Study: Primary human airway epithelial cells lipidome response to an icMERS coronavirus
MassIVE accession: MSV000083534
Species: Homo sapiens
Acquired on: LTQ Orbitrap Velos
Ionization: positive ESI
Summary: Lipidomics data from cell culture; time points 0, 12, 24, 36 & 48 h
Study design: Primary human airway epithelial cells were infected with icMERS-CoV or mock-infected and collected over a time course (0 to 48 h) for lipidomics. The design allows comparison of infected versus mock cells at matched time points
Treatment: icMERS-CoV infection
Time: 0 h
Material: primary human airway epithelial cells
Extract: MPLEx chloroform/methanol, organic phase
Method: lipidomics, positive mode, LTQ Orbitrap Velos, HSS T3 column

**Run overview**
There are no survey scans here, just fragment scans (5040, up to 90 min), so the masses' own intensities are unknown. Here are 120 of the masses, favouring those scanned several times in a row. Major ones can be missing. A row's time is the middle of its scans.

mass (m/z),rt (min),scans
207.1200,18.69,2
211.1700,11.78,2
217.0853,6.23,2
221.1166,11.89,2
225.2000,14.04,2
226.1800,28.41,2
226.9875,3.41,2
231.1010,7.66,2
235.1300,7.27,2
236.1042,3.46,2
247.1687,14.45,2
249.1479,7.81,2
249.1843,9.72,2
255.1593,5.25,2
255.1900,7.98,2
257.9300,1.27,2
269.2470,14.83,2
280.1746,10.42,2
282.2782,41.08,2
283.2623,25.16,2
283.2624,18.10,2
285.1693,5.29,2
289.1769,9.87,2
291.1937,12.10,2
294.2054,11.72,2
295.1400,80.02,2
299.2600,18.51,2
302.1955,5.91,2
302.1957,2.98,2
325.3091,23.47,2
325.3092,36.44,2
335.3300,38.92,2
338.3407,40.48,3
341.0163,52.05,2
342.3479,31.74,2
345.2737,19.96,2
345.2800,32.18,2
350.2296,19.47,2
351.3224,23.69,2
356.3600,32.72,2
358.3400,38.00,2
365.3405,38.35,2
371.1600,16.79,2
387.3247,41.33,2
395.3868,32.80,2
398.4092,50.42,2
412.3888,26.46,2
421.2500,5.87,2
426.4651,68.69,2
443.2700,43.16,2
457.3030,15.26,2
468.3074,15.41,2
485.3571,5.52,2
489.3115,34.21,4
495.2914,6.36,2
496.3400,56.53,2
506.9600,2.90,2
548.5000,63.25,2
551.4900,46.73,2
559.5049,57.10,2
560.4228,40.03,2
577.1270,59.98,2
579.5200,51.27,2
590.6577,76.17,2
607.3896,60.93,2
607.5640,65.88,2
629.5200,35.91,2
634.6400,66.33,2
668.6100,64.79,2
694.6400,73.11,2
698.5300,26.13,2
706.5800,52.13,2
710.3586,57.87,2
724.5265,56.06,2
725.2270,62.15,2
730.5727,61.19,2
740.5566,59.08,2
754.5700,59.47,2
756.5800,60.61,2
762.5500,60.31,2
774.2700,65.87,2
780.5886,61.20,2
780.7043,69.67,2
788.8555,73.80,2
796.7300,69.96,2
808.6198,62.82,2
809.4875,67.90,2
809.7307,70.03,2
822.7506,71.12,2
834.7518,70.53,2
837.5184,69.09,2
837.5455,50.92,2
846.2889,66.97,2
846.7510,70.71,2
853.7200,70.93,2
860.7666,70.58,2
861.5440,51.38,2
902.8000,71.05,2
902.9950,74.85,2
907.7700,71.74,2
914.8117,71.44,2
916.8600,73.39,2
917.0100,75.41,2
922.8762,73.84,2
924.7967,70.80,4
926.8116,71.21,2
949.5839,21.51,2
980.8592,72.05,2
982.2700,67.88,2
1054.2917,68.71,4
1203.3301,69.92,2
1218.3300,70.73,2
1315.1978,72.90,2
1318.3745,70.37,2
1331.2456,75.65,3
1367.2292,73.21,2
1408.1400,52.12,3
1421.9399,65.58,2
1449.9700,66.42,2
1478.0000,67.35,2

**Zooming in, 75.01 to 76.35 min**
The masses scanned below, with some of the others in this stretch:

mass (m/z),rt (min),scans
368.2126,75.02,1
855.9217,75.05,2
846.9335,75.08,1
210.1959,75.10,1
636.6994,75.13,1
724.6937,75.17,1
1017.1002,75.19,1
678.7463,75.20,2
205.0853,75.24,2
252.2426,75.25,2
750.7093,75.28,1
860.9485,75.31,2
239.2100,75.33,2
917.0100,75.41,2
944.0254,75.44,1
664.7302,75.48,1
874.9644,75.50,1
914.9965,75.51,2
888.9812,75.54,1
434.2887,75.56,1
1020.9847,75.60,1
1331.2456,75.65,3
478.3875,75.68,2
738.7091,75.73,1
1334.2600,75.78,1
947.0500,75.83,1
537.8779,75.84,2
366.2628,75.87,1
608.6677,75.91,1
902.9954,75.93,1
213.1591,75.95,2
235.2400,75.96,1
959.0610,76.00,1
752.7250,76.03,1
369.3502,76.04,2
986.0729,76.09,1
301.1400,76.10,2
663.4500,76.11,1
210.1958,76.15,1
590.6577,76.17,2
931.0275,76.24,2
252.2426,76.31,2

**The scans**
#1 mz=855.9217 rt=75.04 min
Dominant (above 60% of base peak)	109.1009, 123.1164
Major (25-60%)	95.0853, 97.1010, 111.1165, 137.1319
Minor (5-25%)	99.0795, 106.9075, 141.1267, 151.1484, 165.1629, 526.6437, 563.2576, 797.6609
Fragments with one fitting formula: 165.1629 C12H21+, 151.1484 C11H19+, 137.1319 C10H17+, 123.1164 C9H15+, 111.1165 C8H15+, 109.1009 C8H13+, 97.1010 C7H13+, 95.0853 C7H11+. No confident formula. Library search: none.

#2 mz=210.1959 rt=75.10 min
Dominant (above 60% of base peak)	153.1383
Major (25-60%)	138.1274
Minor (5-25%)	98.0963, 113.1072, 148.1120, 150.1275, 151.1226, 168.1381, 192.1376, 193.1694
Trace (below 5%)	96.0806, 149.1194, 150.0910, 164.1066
C12H24N3+; most likely C12H23N3 as [M+H]+. No structure assigned. Confidence 0.85.
Fragment ions:
96.0806 C6H10N+
98.0963 C6H12N+
113.1072 C6H13N2+ (loss of C6H11N)
138.1274 C9H16N+ (loss of C3H8N2)
150.1275 C10H16N+ (loss of C2H8N2)
151.1226 C9H15N2+ (loss of C3H9N)
153.1383 C9H17N2+ (loss of C3H7N)
193.1694 C12H21N2+ (loss of NH3)

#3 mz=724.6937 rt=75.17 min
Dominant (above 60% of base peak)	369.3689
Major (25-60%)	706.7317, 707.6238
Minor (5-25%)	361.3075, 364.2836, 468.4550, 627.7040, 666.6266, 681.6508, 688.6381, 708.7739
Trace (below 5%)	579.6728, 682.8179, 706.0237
Tentative composition C49H90NO2+. This scan alone may not settle the call. Much of the strong signal is not assigned to this ion.

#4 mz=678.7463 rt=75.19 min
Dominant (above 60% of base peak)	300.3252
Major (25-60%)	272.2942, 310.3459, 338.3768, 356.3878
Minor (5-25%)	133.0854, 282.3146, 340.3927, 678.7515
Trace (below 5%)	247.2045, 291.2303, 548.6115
Candidate ion formulas, none certain: C46H96NO+ 0.60. If C46H96NO+: fragment formulas: 356.3878 C23H50NO+, 340.3927 C23H50N+, 338.3768 C23H48N+, 310.3459 C21H44N+, 300.3252 C19H42NO+, 282.3146 C19H40N+, 272.2942 C17H38NO+. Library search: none.

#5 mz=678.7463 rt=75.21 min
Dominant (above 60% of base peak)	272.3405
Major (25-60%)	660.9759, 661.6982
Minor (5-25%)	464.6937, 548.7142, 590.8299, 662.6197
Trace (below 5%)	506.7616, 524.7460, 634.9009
Likely inorganic or metal-containing ion. Confidence 0.65.

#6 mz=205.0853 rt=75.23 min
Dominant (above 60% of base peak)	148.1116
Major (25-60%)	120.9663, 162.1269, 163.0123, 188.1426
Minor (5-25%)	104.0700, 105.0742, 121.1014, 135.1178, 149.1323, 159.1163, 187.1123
Fragments with one fitting formula: 121.1014 C9H13+. No confident formula. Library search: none.

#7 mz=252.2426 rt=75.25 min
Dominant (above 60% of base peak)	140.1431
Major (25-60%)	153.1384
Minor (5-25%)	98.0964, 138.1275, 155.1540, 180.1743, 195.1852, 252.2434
C15H30N3+; most likely C15H29N3 as [M+H]+. No structure assigned. Confidence 0.98.
Fragment ions:
98.0964 C6H12N+
138.1275 C9H16N+
140.1431 C9H18N+
153.1384 C9H17N2+ (loss of C6H13N)
155.1540 C9H19N2+ (loss of C6H11N)
180.1743 C12H22N+ (loss of C3H8N2)
195.1852 C12H23N2+ (loss of C3H7N)
252.2434 C15H30N3+ precursor

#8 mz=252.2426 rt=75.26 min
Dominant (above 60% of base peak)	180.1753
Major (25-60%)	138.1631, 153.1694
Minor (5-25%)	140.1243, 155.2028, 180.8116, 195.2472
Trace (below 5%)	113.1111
Ion formula C15H30N3+; adduct and structure open. This scan alone may not settle the call. Much of the strong signal is not assigned to this ion.

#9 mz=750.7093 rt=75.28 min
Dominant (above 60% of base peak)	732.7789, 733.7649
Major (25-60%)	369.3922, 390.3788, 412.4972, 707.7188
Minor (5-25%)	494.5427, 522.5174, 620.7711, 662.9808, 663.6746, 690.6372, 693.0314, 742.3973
Tentative composition C51H92NO2+.

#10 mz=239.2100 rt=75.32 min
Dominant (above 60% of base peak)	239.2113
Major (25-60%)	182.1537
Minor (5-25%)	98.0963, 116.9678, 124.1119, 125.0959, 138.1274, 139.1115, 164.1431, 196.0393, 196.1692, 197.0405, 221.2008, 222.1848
C14H27N2O+; most likely C14H26N2O as [M+H]+. No structure assigned. Confidence 0.71.
Fragment ions:
98.0963 C6H12N+
124.1119 C8H14N+
125.0959 C8H13O+
138.1274 C9H16N+
139.1115 C9H15O+
164.1431 C11H18N+ (loss of C3H9NO)
182.1537 C11H20NO+ (loss of C3H7N)
196.1692 C12H22NO+ (loss of C2H5N)
221.2008 C14H25N2+ (loss of H2O)
222.1848 C14H24NO+ (loss of NH3)
239.2113 C14H27N2O+ precursor

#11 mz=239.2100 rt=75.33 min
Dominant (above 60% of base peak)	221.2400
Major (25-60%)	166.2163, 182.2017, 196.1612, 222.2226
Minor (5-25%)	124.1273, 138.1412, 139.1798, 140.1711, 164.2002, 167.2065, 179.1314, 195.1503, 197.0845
Ion formula C14H27N2O+; adduct and structure open. This scan alone may not settle the call. Much of the strong signal is not assigned to this ion.

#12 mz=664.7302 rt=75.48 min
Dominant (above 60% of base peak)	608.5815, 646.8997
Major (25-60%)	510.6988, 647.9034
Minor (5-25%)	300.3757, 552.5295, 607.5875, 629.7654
Likely inorganic or metal-containing ion. Confidence 0.80.

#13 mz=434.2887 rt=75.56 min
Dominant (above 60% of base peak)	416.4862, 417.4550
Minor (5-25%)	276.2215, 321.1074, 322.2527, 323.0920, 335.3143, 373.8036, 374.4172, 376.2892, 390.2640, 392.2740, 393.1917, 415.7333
Tentative composition C25H40NO5+. Much of the strong signal is not assigned to this ion.

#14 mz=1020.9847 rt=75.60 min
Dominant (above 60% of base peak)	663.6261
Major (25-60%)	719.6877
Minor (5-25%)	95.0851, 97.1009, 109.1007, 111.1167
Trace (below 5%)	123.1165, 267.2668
Lipid: TG 62:0 (C65H126O6, [M+NH4]+).
Fragment ions:
95.0851 C7H11+
97.1009 C7H13+
109.1007 C8H13+
111.1167 C8H15+
663.6261 C43H83O4+
719.6877 C47H91O4+

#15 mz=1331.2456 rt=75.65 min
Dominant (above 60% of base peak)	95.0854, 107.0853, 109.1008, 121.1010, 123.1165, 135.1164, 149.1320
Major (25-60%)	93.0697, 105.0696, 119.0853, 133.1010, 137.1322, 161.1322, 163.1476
Fragments with one fitting formula: 163.1476 C12H19+, 161.1322 C12H17+, 149.1320 C11H17+, 137.1322 C10H17+, 135.1164 C10H15+, 133.1010 C10H13+, 123.1165 C9H15+, 121.1010 C9H13+, 119.0853 C9H11+, 109.1008 C8H13+, 107.0853 C8H11+, 105.0696 C8H9+, 95.0854 C7H11+, 93.0697 C7H9+. No confident formula. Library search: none.

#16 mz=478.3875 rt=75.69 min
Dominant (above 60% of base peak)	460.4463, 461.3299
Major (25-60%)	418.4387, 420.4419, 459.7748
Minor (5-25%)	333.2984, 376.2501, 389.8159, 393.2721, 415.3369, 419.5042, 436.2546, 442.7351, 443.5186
Tentative composition C29H52NO4+. Much of the strong signal is not assigned to this ion.

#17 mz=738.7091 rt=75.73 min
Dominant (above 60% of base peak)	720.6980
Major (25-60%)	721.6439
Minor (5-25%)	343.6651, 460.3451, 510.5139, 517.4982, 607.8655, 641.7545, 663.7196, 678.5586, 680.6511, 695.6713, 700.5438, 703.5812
Tentative composition C50H92NO2+.

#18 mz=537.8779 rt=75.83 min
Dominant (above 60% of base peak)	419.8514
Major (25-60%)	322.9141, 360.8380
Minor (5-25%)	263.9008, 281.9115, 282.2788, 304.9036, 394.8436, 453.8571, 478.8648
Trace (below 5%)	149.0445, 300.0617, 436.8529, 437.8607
Likely inorganic or metal-containing ion. Confidence 0.80.

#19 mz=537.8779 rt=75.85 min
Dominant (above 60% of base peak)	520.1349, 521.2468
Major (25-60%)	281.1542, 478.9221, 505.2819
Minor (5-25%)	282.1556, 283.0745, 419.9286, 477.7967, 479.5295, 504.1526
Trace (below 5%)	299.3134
Likely inorganic or metal-containing ion. This scan alone may not settle the call. Confidence 0.78.

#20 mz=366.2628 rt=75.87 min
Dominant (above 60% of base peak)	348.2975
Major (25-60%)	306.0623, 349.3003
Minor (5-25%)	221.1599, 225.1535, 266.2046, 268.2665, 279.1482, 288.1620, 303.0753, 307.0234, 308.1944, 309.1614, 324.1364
Tentative composition C21H36NO4+. Much of the strong signal is not assigned to this ion.

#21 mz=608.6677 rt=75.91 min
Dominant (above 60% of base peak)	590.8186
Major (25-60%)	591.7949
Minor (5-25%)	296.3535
Likely inorganic or metal-containing ion. This scan alone may not settle the call. Confidence 0.78.

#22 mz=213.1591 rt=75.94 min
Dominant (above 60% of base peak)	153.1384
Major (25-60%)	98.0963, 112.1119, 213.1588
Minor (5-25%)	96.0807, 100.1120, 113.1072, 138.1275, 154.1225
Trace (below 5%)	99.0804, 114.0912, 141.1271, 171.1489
Ion formula C11H21N2O2+; adduct and structure open. Confidence 0.99.
Fragment ions:
96.0807 C6H10N+
98.0963 C6H12N+
99.0804 C6H11O+
100.1120 C6H14N+
112.1119 C7H14N+
113.1072 C6H13N2+
114.0912 C6H12NO+ (loss of C5H9NO)
138.1275 C9H16N+ (loss of C2H5NO2)
153.1384 C9H17N2+ (loss of C2H4O2)
154.1225 C9H16NO+ (loss of C2H5NO)
213.1588 C11H21N2O2+ precursor

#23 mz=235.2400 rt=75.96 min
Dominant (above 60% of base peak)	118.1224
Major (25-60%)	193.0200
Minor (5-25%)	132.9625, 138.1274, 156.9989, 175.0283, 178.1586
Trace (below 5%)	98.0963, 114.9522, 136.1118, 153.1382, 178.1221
Possibly a dimer of the ion at 118.1224. No confident formula. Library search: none.

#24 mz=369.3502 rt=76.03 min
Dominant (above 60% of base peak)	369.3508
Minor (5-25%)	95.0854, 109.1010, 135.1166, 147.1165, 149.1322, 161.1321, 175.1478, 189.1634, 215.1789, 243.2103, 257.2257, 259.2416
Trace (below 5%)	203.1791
Ion formula C27H45+; adduct and structure open. Confidence 1.00.
Fragment ions:
95.0854 C7H11+
109.1010 C8H13+
135.1166 C10H15+
147.1165 C11H15+
149.1322 C11H17+
161.1321 C12H17+
175.1478 C13H19+
189.1634 C14H21+
203.1791 C15H23+
215.1789 C16H23+
243.2103 C18H27+
257.2257 C19H29+
259.2416 C19H31+
369.3508 C27H45+ precursor

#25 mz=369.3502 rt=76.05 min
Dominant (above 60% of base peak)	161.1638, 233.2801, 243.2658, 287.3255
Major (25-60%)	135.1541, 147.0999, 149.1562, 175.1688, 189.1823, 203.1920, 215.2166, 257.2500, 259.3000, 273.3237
Ion formula C27H45+; adduct and structure open. This scan alone may not settle the call. Much of the strong signal is not assigned to this ion.

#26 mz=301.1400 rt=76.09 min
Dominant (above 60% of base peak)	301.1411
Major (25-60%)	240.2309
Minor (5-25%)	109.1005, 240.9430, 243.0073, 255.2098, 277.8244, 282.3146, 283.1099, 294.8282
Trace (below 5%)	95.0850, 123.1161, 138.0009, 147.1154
Fragments with one fitting formula: 123.1161 C9H15+, 109.1005 C8H13+, 95.0850 C7H11+. No confident formula. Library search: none.

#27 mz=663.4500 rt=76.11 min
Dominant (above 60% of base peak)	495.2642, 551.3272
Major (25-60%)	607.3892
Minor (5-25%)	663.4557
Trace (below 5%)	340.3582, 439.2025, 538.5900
Likely Tris(2,4-di-tert-butylphenyl)phosphate, CC(C)(C)c1ccc(OP(=O)(Oc2ccc(C(C)(C)C)cc2C(C)(C)C)Oc2ccc(C(C)(C)C)cc2C(C)(C)C)c(C(C)(C)C)c1 (C42H63O4P, [M+H]+). Confidence 0.79.
Structure candidates for C42H63O4P [M+H]+, most likely first:
0.79 Tris(2,4-di-tert-butylphenyl)phosphate, CC(C)(C)c1ccc(OP(=O)(Oc2ccc(C(C)(C)C)cc2C(C)(C)C)Oc2ccc(C(C)(C)C)cc2C(C)(C)C)c(C(C)(C)C)c1
0.04 tris(3,5-ditert-butylphenyl) phosphate, CC(C)(C)c1cc(OP(=O)(Oc2cc(C(C)(C)C)cc(C(C)(C)C)c2)Oc2cc(C(C)(C)C)cc(C(C)(C)C)c2)cc(C(C)(C)C)c1
0.17 not listed
Fragment ions:
439.2025 C26H32O4P+
495.2642 C30H40O4P+
551.3272 C34H48O4P+
607.3892 C38H56O4P+ (loss of C4H8)
663.4557 C42H64O4P+ precursor

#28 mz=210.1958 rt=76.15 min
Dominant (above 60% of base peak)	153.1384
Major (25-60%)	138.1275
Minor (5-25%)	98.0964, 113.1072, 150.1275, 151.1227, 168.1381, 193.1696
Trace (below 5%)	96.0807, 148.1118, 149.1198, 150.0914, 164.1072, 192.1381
C12H24N3+; most likely C12H23N3 as [M+H]+. No structure assigned. Confidence 0.85.
Fragment ions:
98.0964 C6H12N+
113.1072 C6H13N2+ (loss of C6H11N)
138.1275 C9H16N+ (loss of C3H8N2)
150.1275 C10H16N+ (loss of C2H8N2)
151.1227 C9H15N2+ (loss of C3H9N)
153.1384 C9H17N2+ (loss of C3H7N)
193.1696 C12H21N2+ (loss of NH3)

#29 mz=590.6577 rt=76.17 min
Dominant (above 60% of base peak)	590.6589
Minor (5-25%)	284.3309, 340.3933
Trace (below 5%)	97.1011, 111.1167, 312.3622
Ion formula C41H84N+; adduct and structure open. Confidence 0.94.
Structure candidates for C41H84N [M]+, most likely first:
0.20 [(Z)-docos-13-enyl]-heptadecyl-dimethylazanium, CCCCCCCCC=CCCCCCCCCCCCC[N+](C)(C)CCCCCCCCCCCCCCCCC
0.80 not listed
Fragment ions:
97.1011 C7H13+
111.1167 C8H15+
284.3309 C19H42N+
312.3622 C21H46N+
340.3933 C23H50N+
590.6589 C41H84N+ precursor

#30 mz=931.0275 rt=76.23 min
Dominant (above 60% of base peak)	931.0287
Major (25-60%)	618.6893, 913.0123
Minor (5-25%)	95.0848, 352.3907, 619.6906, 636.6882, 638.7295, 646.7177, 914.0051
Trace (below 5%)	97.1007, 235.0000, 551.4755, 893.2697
Precursor loses NH3 to 914.0051. Fragments with one fitting formula: 97.1007 C7H13+, 95.0848 C7H11+. No confident formula. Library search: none.

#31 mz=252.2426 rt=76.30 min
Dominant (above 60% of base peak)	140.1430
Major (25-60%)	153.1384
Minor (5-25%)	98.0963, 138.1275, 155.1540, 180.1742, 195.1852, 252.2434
C15H30N3+; most likely C15H29N3 as [M+H]+. No structure assigned. Confidence 0.98.
Fragment ions:
98.0963 C6H12N+
138.1275 C9H16N+
140.1430 C9H18N+
153.1384 C9H17N2+ (loss of C6H13N)
155.1540 C9H19N2+ (loss of C6H11N)
180.1742 C12H22N+ (loss of C3H8N2)
195.1852 C12H23N2+ (loss of C3H7N)
252.2434 C15H30N3+ precursor

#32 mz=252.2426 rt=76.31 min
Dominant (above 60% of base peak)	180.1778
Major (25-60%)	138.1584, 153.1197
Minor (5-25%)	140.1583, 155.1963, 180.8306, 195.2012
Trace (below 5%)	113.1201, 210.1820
Ion formula C15H30N3+; adduct and structure open. This scan alone may not settle the call. Much of the strong signal is not assigned to this ion.

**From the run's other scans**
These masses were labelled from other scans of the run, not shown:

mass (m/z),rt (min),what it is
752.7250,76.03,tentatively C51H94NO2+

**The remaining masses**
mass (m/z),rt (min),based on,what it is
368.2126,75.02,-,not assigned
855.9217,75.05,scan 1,not assigned
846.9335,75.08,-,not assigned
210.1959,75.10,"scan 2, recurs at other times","probably C12H23N3 [M+H]+ (perhaps background, or a peak's tail)"
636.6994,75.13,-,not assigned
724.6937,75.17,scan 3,tentatively C49H90NO2+ (the spectrum may be mixed)
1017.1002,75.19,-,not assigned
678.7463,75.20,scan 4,not assigned
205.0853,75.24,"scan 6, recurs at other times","not assigned (perhaps background, or a peak's tail)"
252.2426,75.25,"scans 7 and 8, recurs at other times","probably C15H29N3 [M+H]+ (perhaps background, or a peak's tail)"
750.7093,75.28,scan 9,tentatively C51H92NO2+
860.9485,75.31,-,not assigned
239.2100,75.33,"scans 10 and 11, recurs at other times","probably C14H26N2O [M+H]+ (perhaps background, or a peak's tail)"
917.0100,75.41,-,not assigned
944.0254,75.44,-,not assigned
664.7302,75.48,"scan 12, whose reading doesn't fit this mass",not assigned
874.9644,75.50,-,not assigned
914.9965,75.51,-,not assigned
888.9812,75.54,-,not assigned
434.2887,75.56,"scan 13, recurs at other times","tentatively C25H40NO5+ (the spectrum may be mixed) (perhaps background, or a peak's tail)"
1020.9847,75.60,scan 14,"TG 62:0, C65H126O6 [M+NH4]+"
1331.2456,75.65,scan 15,not assigned
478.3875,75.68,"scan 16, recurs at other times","tentatively C29H52NO4+ (the spectrum may be mixed) (perhaps background, or a peak's tail)"
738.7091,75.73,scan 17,tentatively C50H92NO2+
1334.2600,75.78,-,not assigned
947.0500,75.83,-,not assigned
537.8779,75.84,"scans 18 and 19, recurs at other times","probably an inorganic or metal-containing ion (perhaps background, or a peak's tail)"
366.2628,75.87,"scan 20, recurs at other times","tentatively C21H36NO4+ (the spectrum may be mixed) (perhaps background, or a peak's tail)"
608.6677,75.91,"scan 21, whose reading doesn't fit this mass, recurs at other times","not assigned (perhaps background, or a peak's tail)"
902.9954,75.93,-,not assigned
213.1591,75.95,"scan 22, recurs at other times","C11H21N2O2+ (perhaps background, or a peak's tail)"
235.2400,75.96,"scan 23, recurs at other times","not assigned (perhaps background, or a peak's tail)"
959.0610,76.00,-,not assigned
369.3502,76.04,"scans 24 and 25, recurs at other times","C27H45+ (perhaps background, or a peak's tail)"
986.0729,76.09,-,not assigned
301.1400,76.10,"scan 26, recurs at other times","not assigned (perhaps background, or a peak's tail)"
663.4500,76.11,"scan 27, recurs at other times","likely Tris(2,4-di-tert-butylphenyl)phosphate, C42H63O4P [M+H]+, usually a lab contaminant (perhaps background, or a peak's tail)"
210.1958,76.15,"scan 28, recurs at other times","probably C12H23N3 [M+H]+ (perhaps background, or a peak's tail)"
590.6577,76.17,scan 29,C41H84N+
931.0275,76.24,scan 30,not assigned
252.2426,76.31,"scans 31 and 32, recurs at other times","probably C15H29N3 [M+H]+ (perhaps background, or a peak's tail)"